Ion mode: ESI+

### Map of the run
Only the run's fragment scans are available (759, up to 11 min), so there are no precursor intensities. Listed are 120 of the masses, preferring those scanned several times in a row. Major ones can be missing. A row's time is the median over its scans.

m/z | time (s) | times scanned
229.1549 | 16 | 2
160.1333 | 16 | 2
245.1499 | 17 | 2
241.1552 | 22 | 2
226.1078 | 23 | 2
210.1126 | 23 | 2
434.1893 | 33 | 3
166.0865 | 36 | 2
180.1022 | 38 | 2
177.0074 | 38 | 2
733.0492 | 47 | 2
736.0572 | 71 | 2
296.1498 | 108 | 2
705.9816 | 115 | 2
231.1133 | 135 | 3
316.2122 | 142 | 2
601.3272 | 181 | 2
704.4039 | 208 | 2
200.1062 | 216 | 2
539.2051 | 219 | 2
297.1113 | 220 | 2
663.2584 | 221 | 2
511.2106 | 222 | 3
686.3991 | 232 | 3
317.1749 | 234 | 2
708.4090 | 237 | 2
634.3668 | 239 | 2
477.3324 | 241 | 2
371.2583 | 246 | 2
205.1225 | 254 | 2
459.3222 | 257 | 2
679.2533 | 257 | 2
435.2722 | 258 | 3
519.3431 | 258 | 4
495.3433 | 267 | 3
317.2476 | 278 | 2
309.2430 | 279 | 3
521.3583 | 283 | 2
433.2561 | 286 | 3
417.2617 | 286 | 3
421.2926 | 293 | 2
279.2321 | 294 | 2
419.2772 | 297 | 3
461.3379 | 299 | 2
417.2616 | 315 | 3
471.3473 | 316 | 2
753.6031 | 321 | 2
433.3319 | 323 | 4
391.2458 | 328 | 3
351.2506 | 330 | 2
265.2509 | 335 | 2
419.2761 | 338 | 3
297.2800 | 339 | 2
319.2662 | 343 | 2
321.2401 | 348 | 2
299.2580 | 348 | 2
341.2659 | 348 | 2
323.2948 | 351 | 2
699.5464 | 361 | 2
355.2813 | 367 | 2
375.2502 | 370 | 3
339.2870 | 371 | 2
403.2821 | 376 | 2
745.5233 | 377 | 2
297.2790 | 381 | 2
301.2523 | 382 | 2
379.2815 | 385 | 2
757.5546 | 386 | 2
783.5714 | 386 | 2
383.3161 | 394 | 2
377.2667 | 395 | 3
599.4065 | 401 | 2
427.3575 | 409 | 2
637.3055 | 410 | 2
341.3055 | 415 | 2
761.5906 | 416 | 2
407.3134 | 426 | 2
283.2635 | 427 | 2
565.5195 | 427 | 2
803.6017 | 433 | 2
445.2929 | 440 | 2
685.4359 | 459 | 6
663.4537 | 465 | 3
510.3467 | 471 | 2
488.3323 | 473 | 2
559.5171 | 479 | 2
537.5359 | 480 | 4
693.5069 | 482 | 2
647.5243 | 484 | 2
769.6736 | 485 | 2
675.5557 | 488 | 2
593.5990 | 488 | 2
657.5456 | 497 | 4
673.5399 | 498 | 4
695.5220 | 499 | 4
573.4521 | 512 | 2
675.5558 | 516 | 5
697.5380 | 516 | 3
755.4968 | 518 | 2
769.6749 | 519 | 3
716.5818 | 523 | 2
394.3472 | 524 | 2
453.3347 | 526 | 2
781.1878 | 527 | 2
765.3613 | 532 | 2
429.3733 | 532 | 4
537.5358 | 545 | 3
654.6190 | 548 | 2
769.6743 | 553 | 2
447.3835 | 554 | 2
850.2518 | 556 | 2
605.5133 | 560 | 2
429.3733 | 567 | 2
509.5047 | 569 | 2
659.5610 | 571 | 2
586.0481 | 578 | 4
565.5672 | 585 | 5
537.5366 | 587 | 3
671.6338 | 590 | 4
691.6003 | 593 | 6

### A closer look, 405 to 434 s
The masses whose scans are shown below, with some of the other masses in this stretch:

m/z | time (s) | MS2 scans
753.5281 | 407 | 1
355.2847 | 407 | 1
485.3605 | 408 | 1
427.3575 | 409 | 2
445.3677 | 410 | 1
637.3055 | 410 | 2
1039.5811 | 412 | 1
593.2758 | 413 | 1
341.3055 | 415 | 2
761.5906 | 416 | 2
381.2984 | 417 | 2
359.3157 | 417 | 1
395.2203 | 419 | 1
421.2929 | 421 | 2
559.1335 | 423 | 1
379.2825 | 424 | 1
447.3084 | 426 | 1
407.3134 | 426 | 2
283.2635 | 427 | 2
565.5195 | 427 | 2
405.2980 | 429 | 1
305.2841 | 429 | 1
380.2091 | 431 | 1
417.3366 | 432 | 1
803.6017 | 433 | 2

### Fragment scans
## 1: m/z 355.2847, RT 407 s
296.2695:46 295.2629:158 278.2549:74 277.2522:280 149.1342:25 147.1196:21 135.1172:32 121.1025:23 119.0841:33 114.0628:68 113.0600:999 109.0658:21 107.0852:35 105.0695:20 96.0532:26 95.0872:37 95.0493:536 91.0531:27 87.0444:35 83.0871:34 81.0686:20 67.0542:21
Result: Likely formula C21H38O4 ([M+H]+, ion C21H39O4+). (p = 0.95).
Ranked candidates for C21H38O4 [M+H]+: 38% Persenone B, CCCCCCCCCCCCCC=CC(=O)CC(O)COC(C)=O; 4% [(2R,3R,4R)-2-methyl-5-oxo-4-tetradecyloxolan-3-yl] acetate, CCCCCCCCCCCCCCC1C(=O)OC(C)C1OC(C)=O; 3% 7-(2-hydroxytetradecyl)-2,6-dioxabicyclo[3.3.1]nonan-3-one, CCCCCCCCCCCCC(O)CC1CC2CC(CC(=O)O2)O1; 55% not listed
Peak assignments: 295.2629 C19H35O2+ (C2H4O2 lost); 277.2522 C19H33O+ (C2H6O3 lost); 113.0600 C6H9O2+; 95.0493 C6H7O+

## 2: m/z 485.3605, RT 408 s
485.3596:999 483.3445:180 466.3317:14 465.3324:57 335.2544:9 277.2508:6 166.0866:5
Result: Ion formula probably C29H50NaO4+.

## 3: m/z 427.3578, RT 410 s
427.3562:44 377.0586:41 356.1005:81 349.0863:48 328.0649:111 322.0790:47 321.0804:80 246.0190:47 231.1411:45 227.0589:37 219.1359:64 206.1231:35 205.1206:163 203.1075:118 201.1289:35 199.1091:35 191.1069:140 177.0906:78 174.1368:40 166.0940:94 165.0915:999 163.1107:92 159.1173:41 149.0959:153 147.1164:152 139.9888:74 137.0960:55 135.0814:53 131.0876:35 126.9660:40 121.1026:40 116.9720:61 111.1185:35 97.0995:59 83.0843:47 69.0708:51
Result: Likely formula C29H46O2 ([M+H]+, ion C29H47O2+). (p = 0.80).
Ranked candidates for C29H46O2 [M+H]+: 15% CC(C)=CCCC(C)=CCCC(C)CCCC1(C)CCc2c(C)c(O)c(C)c(C)c2O1; 10% Cc1c(C)c2c(c(C)c1O)CCC(C)(CCCC(C)CC=CC(C)C=CCC(C)C)O2; 3% C=CC(C(C)CCC=C(C)CCCC(C)C)C1(C)CCc2c(C)c(O)c(C)c(C)c2O1; 3% CC(C)=CCCC(C)CCCC(C)=CCCC1(C)CCc2c(C)c(O)c(C)c(C)c2O1 (in silico); 69% not listed
Peak assignments: 427.3562 precursor; 203.1075 C13H15O2+; 191.1069 C12H15O2+; 177.0906 C11H13O2+; 165.0915 C10H13O2+; 159.1173 C12H15+; 149.0959 C10H13O+; 147.1164 C11H15+; 137.0960 C9H13O+; 135.0814 C9H11O+; 69.0708 C5H9+

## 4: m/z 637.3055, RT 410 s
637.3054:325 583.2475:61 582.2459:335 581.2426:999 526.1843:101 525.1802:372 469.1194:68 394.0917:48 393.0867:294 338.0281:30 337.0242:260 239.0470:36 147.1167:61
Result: Ion formula probably C33H51O8P2+. (p = 0.58).
Ranked candidates for C33H50O8P2 [M+H]+: 47% CC(C)(C)c1ccc(OP2(=O)OCC3(CO2)COP(=O)(Oc2ccc(C(C)(C)C)cc2C(C)(C)C)OC3)c(C(C)(C)C)c1; 53% not listed
Peak assignments: 637.3054 precursor; 581.2426 C29H43O8P2+ (C4H8 lost); 525.1802 C25H35O8P2+ (C8H16 lost); 469.1194 C21H27O8P2+ (C12H24 lost); 393.0867 C15H23O8P2+; 337.0242 C11H15O8P2+; 147.1167 C11H15+

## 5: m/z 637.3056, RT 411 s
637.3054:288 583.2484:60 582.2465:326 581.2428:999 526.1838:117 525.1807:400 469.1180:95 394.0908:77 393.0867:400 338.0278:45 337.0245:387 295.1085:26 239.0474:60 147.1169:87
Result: Ion formula probably C33H51O8P2+. (p = 0.58).
Ranked candidates for C33H50O8P2 [M+H]+: 47% CC(C)(C)c1ccc(OP2(=O)OCC3(CO2)COP(=O)(Oc2ccc(C(C)(C)C)cc2C(C)(C)C)OC3)c(C(C)(C)C)c1; 53% not listed
Peak assignments: 637.3054 precursor; 581.2428 C29H43O8P2+ (C4H8 lost); 525.1807 C25H35O8P2+ (C8H16 lost); 469.1180 C21H27O8P2+ (C12H24 lost); 393.0867 C15H23O8P2+; 239.0474 C11H12O4P+; 147.1169 C11H15+

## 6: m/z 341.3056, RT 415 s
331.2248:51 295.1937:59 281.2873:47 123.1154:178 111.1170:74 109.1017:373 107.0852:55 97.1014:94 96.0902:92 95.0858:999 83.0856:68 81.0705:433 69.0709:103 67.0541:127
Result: Composition C21H41O3+; not identified further. (p = 1.00).
Ranked candidates for C21H40O3 [M+H]+: 13% (2-heptadec-8-enyl-1,3-dioxolan-4-yl)methanol, CCCCCCCCC=CCCCCCCCC1OCC(CO)O1; 87% not listed
Peak assignments: 111.1170 C8H15+; 109.1017 C8H13+; 107.0852 C8H11+; 97.1014 C7H13+; 95.0858 C7H11+; 83.0856 C6H11+; 81.0705 C6H9+; 69.0709 C5H9+; 67.0541 C5H7+

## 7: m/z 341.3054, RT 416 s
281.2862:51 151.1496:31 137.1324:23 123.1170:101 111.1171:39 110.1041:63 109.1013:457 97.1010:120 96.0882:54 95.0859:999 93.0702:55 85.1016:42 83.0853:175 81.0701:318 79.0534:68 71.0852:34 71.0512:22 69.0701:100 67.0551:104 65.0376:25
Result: Composition C21H41O3+; not identified further. (p = 1.00).
Ranked candidates for C21H40O3 [M+H]+: 14% (2-heptadec-8-enyl-1,3-dioxolan-4-yl)methanol, CCCCCCCCC=CCCCCCCCC1OCC(CO)O1; 86% not listed
Peak assignments: 281.2862 C19H37O+ (C2H4O2 lost); 123.1170 C9H15+; 109.1013 C8H13+; 97.1010 C7H13+; 95.0859 C7H11+; 93.0702 C7H9+; 85.1016 C6H13+; 83.0853 C6H11+; 81.0701 C6H9+; 79.0534 C6H7+; 69.0701 C5H9+; 67.0551 C5H7+

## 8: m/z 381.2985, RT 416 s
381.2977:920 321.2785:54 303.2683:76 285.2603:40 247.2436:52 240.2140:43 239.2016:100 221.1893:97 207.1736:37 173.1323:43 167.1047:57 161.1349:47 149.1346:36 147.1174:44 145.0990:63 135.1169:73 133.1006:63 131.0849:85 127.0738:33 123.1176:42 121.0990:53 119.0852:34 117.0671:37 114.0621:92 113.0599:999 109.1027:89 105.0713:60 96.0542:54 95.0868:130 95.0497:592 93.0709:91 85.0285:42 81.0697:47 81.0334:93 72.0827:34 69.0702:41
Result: Likely formula C21H42O4 ([M+Na]+, ion C21H42NaO4+). This ion alone may not settle the call. (p = 0.92).
Peak assignments: 381.2977 precursor; 285.2603 C21H33+; 247.2436 C18H31+; 239.2016 C15H27O2+; 221.1893 C13H26NaO+ (C8H16O3 lost); 173.1323 C13H17+; 167.1047 C8H16NaO2+; 147.1174 C11H15+; 135.1169 C10H15+; 133.1006 C10H13+; 131.0849 C10H11+; 123.1176 C9H15+; 113.0599 C6H9O2+; 95.0868 C7H11+; 95.0497 C6H7O+; 93.0709 C7H9+; 85.0285 C4H5O2+; 81.0697 C6H9+; 81.0334 C5H5O+; 69.0702 C5H9+

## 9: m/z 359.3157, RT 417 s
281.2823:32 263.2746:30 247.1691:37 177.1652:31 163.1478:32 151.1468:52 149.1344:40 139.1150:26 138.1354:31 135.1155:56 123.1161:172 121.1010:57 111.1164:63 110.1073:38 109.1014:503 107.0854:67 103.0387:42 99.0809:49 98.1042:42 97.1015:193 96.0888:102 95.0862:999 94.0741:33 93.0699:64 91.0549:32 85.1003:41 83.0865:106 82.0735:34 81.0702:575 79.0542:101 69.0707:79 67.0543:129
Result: Elutes with scan 8, and the two masses fit one molecule, C21H42O4, as [M+Na]+ there and [M+H]+ here. That would make the ion C21H43O4+.
Ranked candidates for C21H42O4 [M+H]+: 19% CCCCCCCCCCCCCCCC(O)CC(O)COC(C)=O (in silico); 3% methyl 3,8-dihydroxyicosanoate, CCCCCCCCCCCCC(O)CCCCC(O)CC(=O)OC; 78% not listed
Peak assignments: 123.1161 C9H15+; 121.1010 C9H13+; 111.1164 C8H15+; 109.1014 C8H13+; 107.0854 C8H11+; 103.0387 C4H7O3+; 99.0809 C6H11O+; 97.1015 C7H13+; 95.0862 C7H11+; 93.0699 C7H9+; 85.1003 C6H13+; 83.0865 C6H11+; 81.0702 C6H9+; 79.0542 C6H7+; 69.0707 C5H9+; 67.0543 C5H7+

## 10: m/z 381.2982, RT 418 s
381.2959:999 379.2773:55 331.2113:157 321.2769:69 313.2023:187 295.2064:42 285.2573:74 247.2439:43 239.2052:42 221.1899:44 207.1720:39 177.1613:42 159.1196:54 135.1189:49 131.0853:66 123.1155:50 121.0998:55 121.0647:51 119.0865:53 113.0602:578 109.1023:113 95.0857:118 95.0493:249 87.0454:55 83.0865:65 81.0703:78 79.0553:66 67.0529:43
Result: Likely formula C21H42O4 ([M+Na]+, ion C21H42NaO4+). (p = 0.93). Class: Fatty Acyls. This ion alone may not settle the call.
Peak assignments: 381.2959 precursor; 321.2769 C19H38NaO2+ (C2H4O2 lost); 247.2439 C18H31+; 207.1720 C12H24NaO+ (C9H18O3 lost); 131.0853 C10H11+; 121.0647 C8H9O+; 119.0865 C9H11+; 113.0602 C6H9O2+; 109.1023 C8H13+; 95.0857 C7H11+; 95.0493 C6H7O+; 83.0865 C6H11+; 81.0703 C6H9+; 79.0553 C6H7+

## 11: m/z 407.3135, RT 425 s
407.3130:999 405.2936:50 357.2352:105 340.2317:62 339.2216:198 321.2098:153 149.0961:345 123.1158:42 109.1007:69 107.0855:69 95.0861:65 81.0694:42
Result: Ion formula probably C23H44NaO4+. This ion alone may not settle the call. (p = 0.52).
Peak assignments: 407.3130 precursor; 149.0961 C10H13O+; 109.1007 C8H13+; 107.0855 C8H11+; 95.0861 C7H11+; 81.0694 C6H9+

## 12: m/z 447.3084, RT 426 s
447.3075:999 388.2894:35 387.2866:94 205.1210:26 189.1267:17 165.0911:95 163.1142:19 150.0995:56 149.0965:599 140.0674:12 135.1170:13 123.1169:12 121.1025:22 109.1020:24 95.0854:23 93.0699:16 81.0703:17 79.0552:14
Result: Ion formula probably C25H44NaO5+. (p = 0.67).
Peak assignments: 447.3075 precursor; 387.2866 C23H40NaO3+ (C2H4O2 lost); 205.1210 C11H18NaO2+; 165.0911 C10H13O2+; 149.0965 C10H13O+; 109.1020 C8H13+

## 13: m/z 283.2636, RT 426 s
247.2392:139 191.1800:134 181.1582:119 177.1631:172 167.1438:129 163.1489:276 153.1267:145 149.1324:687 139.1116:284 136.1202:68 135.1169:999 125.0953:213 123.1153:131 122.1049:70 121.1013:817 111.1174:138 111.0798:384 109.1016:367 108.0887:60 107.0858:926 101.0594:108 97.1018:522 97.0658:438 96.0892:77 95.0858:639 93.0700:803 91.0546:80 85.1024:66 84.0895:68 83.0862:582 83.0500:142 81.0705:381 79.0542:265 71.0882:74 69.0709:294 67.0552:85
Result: Composition C18H35O2+; not identified further. (p = 1.00).
Peak assignments: 181.1582 C12H21O+ (C6H14O lost); 167.1438 C11H19O+ (C7H16O lost); 153.1267 C10H17O+ (C8H18O lost); 149.1324 C11H17+; 139.1116 C9H15O+ (C9H20O lost); 135.1169 C10H15+; 125.0953 C8H13O+ (C10H22O lost); 121.1013 C9H13+; 111.1174 C8H15+ (C10H20O2 lost); 111.0798 C7H11O+ (C11H24O lost); 109.1016 C8H13+ (C10H22O2 lost); 107.0858 C8H11+; 101.0594 C5H9O2+ (C13H26 lost); 97.1018 C7H13+ (C11H22O2 lost); 97.0658 C6H9O+ (C12H26O lost); 95.0858 C7H11+ (C11H24O2 lost); 93.0700 C7H9+; 91.0546 C7H7+; 85.1024 C6H13+ (C12H22O2 lost); 83.0862 C6H11+; 83.0500 C5H7O+; 81.0705 C6H9+; 79.0542 C6H7+; 69.0709 C5H9+; 67.0552 C5H7+

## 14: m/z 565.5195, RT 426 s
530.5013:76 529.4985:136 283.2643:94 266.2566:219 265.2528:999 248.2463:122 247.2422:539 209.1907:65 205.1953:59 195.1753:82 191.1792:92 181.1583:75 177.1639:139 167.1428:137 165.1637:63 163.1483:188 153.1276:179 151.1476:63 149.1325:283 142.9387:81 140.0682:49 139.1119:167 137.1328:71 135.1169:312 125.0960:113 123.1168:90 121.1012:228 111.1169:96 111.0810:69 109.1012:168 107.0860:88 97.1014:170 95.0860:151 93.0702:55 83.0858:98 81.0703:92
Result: Composition C36H69O4+; not identified further. (p = 1.00). Class: Fatty Acyls.
Peak assignments: 529.4985 C36H65O2+ (2 H2O lost); 283.2643 C18H35O2+; 265.2528 C18H33O+; 247.2422 C18H31+; 209.1907 C14H25O+; 205.1953 C15H25+; 195.1753 C13H23O+; 191.1792 C14H23+; 181.1583 C12H21O+; 177.1639 C13H21+; 167.1428 C11H19O+; 165.1637 C12H21+; 163.1483 C12H19+; 153.1276 C10H17O+; 151.1476 C11H19+; 149.1325 C11H17+; 139.1119 C9H15O+; 137.1328 C10H17+; 135.1169 C10H15+; 125.0960 C8H13O+; 123.1168 C9H15+; 121.1012 C9H13+; 111.1169 C8H15+; 111.0810 C7H11O+; 109.1012 C8H13+; 107.0860 C8H11+; 97.1014 C7H13+; 95.0860 C7H11+; 93.0702 C7H9+; 83.0858 C6H11+; 81.0703 C6H9+

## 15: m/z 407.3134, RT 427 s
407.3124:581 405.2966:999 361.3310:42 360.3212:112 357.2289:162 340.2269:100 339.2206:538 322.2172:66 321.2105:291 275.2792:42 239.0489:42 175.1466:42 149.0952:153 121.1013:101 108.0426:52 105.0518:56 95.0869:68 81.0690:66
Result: By mass alone: 121.1013 C9H13+, 95.0869 C7H11+. No formula scored well. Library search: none.

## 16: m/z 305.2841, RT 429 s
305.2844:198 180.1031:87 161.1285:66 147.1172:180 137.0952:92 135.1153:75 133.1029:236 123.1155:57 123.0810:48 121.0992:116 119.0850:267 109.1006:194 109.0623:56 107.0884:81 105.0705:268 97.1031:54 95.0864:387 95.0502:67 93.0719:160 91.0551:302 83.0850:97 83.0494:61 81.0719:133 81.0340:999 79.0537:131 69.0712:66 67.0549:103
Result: Composition C21H37O+; not identified further. (p = 1.00).
Peak assignments: 305.2844 precursor; 147.1172 C11H15+ (C10H22O lost); 123.0810 C8H11O+ (C13H26 lost); 119.0850 C9H11+ (C12H26O lost); 109.1006 C8H13+ (C13H24O lost); 105.0705 C8H9+; 95.0864 C7H11+; 95.0502 C6H7O+; 91.0551 C7H7+; 83.0850 C6H11+; 83.0494 C5H7O+; 81.0340 C5H5O+; 79.0537 C6H7+; 67.0549 C5H7+

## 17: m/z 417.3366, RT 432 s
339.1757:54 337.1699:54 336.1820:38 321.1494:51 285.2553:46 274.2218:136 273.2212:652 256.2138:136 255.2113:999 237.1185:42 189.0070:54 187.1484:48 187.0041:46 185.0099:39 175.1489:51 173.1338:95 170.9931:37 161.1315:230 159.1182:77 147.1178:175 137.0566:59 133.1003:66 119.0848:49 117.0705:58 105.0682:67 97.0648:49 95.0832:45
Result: [M+H]+ of C27H44O3. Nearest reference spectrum Tigogenin, CC1CCC2(OC1)OC1CC3C4CCC5CC(O)CCC5(C)C4CCC3(C)C1C2C; the fit is partial, so an isomer is as likely.
Peak assignments: 273.2212 C19H29O+ (C8H16O2 lost); 255.2113 C19H27+ (C8H18O3 lost); 173.1338 C13H17+; 159.1182 C12H15+; 147.1178 C11H15+; 133.1003 C10H13+; 97.0648 C6H9O+

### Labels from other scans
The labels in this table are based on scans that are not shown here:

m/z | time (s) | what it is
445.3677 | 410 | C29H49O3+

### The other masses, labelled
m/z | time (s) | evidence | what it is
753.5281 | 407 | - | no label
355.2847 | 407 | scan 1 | probably C21H38O4 [M+H]+
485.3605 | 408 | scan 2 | tentatively C29H50NaO4+
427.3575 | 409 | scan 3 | probably C29H46O2 [M+H]+
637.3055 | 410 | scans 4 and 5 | tentatively C33H51O8P2+
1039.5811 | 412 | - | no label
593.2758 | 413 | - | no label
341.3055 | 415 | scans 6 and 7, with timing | probably [M+H-H2O]+ of the molecule that gives 359.3157 (C21H42O4)
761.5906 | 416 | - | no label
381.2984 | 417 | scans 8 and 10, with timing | probably [M+Na]+ of the molecule that gives 359.3157 (C21H42O4)
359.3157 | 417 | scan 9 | probably C21H42O4 [M+H]+
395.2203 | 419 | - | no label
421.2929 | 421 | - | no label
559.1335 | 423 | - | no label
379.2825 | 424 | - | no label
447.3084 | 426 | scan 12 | tentatively C25H44NaO5+
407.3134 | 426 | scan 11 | tentatively C23H44NaO4+
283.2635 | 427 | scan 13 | C18H35O2+
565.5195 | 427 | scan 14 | C36H69O4+
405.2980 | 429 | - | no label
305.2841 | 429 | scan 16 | C21H37O+
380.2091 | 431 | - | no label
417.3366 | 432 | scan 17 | tentatively Tigogenin or an isomer, C27H44O3 [M+H]+
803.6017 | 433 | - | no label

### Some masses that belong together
- At 417 s, 3 masses probably come from one molecule, C21H42O4: 359.3157 [M+H]+, 381.2984 [M+Na]+ and 341.3055 [M+H-H2O]+.